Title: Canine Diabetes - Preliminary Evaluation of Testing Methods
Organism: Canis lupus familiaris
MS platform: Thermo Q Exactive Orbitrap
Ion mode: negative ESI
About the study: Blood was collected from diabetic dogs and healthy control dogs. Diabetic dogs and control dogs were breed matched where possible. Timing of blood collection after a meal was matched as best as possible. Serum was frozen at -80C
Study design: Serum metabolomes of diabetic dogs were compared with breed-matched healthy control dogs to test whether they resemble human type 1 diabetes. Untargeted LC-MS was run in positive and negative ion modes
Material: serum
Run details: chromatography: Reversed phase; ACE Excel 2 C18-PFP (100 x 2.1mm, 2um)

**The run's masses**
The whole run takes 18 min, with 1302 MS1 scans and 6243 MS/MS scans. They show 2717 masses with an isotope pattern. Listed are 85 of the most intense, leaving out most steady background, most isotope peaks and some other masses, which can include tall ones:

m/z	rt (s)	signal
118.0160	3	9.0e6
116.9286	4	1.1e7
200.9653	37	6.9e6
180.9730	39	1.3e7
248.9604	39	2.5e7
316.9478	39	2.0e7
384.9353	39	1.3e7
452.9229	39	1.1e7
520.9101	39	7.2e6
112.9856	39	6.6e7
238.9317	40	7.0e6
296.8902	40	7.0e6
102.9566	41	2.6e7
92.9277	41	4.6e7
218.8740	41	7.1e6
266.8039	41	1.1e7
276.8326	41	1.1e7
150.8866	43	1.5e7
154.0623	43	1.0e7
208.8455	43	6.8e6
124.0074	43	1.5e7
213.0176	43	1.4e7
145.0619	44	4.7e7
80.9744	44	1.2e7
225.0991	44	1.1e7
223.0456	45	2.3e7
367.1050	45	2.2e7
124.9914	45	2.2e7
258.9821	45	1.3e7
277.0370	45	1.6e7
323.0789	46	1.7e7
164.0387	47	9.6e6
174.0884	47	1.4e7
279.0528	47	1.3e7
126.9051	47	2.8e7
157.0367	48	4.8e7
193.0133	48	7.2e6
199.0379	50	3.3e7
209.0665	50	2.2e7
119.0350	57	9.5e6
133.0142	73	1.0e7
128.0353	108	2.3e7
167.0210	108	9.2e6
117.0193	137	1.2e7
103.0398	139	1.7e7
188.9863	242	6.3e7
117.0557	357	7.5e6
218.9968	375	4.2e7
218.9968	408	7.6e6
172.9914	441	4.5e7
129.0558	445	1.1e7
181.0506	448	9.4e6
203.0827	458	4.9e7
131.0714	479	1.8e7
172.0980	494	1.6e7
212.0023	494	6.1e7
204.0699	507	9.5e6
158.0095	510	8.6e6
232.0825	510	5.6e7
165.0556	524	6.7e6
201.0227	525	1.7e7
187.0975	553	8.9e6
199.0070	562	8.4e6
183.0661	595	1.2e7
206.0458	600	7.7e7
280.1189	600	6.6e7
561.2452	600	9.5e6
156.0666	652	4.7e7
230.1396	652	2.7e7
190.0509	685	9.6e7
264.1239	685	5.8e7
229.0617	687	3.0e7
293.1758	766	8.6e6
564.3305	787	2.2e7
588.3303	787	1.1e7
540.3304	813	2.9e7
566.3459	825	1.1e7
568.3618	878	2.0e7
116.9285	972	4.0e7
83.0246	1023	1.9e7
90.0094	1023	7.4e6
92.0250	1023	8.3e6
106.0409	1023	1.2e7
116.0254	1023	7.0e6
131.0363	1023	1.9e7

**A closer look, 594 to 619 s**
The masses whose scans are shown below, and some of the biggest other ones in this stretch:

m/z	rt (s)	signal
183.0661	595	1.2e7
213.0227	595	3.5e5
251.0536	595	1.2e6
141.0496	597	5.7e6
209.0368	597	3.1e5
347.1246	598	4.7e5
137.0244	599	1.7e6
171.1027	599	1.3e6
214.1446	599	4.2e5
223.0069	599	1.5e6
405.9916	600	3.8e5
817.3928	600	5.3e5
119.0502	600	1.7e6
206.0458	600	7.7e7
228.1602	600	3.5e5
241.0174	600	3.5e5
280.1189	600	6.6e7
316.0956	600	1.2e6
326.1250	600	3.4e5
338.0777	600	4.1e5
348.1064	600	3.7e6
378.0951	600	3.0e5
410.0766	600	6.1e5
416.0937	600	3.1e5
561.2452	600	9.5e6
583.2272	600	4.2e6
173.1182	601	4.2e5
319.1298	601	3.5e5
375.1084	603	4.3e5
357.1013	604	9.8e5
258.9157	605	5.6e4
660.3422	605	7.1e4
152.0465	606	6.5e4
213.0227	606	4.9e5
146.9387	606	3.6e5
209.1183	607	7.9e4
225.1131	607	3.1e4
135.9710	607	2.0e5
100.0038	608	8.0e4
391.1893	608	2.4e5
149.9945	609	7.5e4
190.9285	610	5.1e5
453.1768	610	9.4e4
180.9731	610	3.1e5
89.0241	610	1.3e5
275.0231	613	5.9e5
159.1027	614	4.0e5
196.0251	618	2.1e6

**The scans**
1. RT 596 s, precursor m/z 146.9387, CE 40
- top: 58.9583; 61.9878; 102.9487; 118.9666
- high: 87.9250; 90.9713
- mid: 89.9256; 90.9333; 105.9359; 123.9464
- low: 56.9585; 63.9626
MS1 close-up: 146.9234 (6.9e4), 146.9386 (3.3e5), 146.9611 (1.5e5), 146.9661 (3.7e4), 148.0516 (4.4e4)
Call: Likely inorganic or metal-containing ion. (p = 0.80)

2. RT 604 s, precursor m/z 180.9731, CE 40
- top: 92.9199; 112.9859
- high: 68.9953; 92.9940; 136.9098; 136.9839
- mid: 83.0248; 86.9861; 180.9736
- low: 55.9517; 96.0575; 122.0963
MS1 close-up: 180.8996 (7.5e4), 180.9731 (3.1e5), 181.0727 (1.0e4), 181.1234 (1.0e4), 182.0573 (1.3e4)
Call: Likely inorganic or metal-containing ion. (p = 0.80)

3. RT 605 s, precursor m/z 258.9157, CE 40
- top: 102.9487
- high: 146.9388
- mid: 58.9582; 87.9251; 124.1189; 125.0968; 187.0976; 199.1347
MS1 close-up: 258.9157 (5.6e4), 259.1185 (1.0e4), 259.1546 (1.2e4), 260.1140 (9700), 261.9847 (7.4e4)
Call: Likely inorganic or metal-containing ion. (p = 0.80)

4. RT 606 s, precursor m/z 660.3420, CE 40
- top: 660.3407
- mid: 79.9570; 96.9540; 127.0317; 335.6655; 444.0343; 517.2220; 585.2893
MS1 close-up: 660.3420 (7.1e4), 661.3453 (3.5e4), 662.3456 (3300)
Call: Tentative composition C32H54NO11S-. A better scan would help confirm this.

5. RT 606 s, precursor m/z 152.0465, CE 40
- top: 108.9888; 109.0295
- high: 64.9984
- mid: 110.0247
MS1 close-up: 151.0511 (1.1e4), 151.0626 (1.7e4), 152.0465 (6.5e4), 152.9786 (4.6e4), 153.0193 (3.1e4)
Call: Tentative composition C6H6N3O2-. Some main peaks are unassigned, so the spectrum may be mixed.

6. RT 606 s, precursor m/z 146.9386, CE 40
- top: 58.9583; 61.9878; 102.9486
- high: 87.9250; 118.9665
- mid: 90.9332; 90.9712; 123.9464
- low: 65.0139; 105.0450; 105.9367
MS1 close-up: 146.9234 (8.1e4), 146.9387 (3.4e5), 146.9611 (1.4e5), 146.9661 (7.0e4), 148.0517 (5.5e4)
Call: Likely inorganic or metal-containing ion. (p = 0.80)

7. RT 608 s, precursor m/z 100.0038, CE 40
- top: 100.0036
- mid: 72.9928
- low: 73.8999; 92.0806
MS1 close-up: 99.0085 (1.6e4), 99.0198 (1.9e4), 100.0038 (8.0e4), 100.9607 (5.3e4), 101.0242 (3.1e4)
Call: Tentative composition C3H2NO3-. (p = 0.52).
Fragment ions:
  72.9928 C2HO3-
  100.0036 C3H2NO3- precursor

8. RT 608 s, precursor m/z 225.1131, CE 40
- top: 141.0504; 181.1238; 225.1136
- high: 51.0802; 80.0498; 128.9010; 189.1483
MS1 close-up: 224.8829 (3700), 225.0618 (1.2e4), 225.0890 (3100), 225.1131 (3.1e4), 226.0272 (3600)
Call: Tentative composition C12H17O4-. Some main peaks are unassigned, so the spectrum may be mixed.

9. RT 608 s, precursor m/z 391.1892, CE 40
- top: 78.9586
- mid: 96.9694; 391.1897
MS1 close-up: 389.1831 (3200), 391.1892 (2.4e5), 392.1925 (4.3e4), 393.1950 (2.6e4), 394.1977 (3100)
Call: Tentative composition C18H32O7P-. (p = 0.67).
Fragment ions:
  78.9586 O3P-
  96.9694 H2O4P-
  391.1897 C18H32O7P- precursor

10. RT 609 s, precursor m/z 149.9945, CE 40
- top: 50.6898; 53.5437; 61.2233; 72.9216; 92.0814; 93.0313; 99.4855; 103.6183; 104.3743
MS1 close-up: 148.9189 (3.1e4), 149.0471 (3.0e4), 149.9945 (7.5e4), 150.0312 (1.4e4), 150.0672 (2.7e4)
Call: Likely inorganic or metal-containing ion. A better scan would help confirm this. (p = 0.78)

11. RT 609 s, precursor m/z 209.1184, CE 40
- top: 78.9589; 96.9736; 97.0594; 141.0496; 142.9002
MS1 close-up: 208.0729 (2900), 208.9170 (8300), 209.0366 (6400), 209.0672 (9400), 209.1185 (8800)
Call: Tentative composition C12H17O3-. Some main peaks are unassigned, so the spectrum may be mixed. The spectrum may be mixed.

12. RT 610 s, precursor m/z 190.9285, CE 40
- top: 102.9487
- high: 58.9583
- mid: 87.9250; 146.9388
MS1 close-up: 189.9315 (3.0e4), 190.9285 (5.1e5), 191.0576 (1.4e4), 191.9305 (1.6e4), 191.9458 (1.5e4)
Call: Likely inorganic or metal-containing ion. (p = 0.80)

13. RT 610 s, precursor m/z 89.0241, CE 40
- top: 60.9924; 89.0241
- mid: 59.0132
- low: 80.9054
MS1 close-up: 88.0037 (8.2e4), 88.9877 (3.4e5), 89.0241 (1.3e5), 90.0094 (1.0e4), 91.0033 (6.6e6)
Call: Tentative composition C3H5O3-. (p = 0.54) The spectrum may be mixed.
Fragment ions:
  59.0132 C2H3O2-
  60.9924 CHO3-
  89.0241 C3H5O3- precursor
Possible structures for C3H6O3 [M-H]- (probability):
  Methoxyacetic acid, COCC(=O)O (0.18)
  other (0.82)

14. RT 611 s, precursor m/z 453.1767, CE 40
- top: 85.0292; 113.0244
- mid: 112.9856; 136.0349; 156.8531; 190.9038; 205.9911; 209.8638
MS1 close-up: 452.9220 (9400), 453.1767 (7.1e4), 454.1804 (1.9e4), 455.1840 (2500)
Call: Tentative composition C22H29O10-. (p = 0.65).
Fragment ions:
  85.0292 C4H5O2-
  113.0244 C5H5O3-

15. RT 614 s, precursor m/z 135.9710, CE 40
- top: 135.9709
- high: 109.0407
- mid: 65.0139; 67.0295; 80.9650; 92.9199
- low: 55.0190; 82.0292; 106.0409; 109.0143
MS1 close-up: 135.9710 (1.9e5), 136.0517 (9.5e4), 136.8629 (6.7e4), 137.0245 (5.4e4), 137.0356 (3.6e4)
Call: Likely formula C2H3NO4S ([M-H]-, ion C2H2NO4S-).

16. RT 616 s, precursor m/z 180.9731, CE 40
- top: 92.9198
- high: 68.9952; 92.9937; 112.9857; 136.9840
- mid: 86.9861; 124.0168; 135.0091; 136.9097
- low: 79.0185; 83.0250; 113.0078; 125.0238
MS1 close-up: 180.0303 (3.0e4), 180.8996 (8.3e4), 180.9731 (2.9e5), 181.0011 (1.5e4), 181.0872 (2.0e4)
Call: The ion is C3HF3NaO4-. (p = 0.92). Class: Carboxylic acids and derivatives. Another ion of the same compound would help confirm this.
Fragment ions:
  68.9952 CF3-
  86.9861 CHFNaO2-
  112.9857 C2F3O2-
  136.9840 C2HF3NaO2-

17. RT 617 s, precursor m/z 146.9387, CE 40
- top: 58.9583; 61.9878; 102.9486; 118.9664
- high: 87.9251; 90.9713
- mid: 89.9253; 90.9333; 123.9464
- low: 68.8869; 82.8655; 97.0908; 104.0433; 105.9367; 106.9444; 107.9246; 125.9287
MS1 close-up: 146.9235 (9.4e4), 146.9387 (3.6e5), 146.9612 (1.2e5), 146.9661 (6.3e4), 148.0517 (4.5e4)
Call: Likely inorganic or metal-containing ion. (p = 0.80)

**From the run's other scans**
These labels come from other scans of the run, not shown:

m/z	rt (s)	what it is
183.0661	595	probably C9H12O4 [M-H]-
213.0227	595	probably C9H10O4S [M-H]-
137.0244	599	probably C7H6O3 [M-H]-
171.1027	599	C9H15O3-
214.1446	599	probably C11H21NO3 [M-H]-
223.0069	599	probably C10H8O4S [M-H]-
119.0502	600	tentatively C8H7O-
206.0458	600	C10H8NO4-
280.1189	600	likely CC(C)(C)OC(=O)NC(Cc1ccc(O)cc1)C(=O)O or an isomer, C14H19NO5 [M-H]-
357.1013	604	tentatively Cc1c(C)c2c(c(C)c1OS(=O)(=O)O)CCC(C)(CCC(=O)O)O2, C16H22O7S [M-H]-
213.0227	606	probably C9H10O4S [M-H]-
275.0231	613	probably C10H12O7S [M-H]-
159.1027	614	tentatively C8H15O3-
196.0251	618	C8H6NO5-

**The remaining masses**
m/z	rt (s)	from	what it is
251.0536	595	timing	probably [M-H+HCOONa]- of the molecule that gives 183.0661 (C9H12O4)
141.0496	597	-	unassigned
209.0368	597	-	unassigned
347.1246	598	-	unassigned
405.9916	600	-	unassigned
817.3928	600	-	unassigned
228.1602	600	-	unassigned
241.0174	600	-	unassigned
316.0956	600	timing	probably [M+Cl]- of the molecule that gives 280.1189 (likely CC(C)(C)OC(=O)NC(Cc1ccc(O)cc1)C(=O)O or an isomer)
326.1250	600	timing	probably [M+HCOO]- of the molecule that gives 280.1189 (likely CC(C)(C)OC(=O)NC(Cc1ccc(O)cc1)C(=O)O or an isomer)
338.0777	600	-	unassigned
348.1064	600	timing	probably [M-H+HCOONa]- of the molecule that gives 280.1189 (likely CC(C)(C)OC(=O)NC(Cc1ccc(O)cc1)C(=O)O or an isomer)
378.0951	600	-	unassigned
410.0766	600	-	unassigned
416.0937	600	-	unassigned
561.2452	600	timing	probably [2M-H]- of the molecule that gives 280.1189 (likely CC(C)(C)OC(=O)NC(Cc1ccc(O)cc1)C(=O)O or an isomer)
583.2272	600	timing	probably [2M+Na-2H]- of the molecule that gives 280.1189 (likely CC(C)(C)OC(=O)NC(Cc1ccc(O)cc1)C(=O)O or an isomer)
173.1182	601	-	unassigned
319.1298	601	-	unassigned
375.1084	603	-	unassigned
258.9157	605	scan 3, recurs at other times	probably an inorganic or metal-containing ion (perhaps background, or a peak's tail)
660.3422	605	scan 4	tentatively C32H54NO11S-
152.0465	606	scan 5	tentatively C6H6N3O2- (the spectrum may be mixed)
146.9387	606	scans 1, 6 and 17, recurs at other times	probably an inorganic or metal-containing ion (perhaps background, or a peak's tail)
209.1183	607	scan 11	tentatively C12H17O3- (the spectrum may be mixed)
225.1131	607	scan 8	tentatively C12H17O4- (the spectrum may be mixed)
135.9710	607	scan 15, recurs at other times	probably C2H3NO4S [M-H]- (perhaps background, or a peak's tail)
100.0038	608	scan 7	tentatively C3H2NO3-
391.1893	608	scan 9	tentatively C18H32O7P-
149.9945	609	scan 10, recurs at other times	probably an inorganic or metal-containing ion (perhaps background, or a peak's tail)
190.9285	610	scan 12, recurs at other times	probably an inorganic or metal-containing ion (perhaps background, or a peak's tail)
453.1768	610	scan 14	tentatively C22H29O10-
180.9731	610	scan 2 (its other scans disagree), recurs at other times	probably an inorganic or metal-containing ion (perhaps background, or a peak's tail)
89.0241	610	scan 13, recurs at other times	tentatively C3H5O3- (the spectrum may be mixed) (perhaps background, or a peak's tail)

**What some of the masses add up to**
- At 595 s, 2 masses probably come from one molecule, C9H12O4: 183.0661 [M-H]- and 251.0536 [M-H+HCOONa]-.
- At 600 s, 6 masses probably come from one molecule, likely CC(C)(C)OC(=O)NC(Cc1ccc(O)cc1)C(=O)O or an isomer (C14H19NO5): 280.1189 [M-H]-, 326.1250 [M+HCOO]-, 316.0956 [M+Cl]-, 348.1064 [M-H+HCOONa]-, 561.2452 [2M-H]- and 583.2272 [2M+Na-2H]-.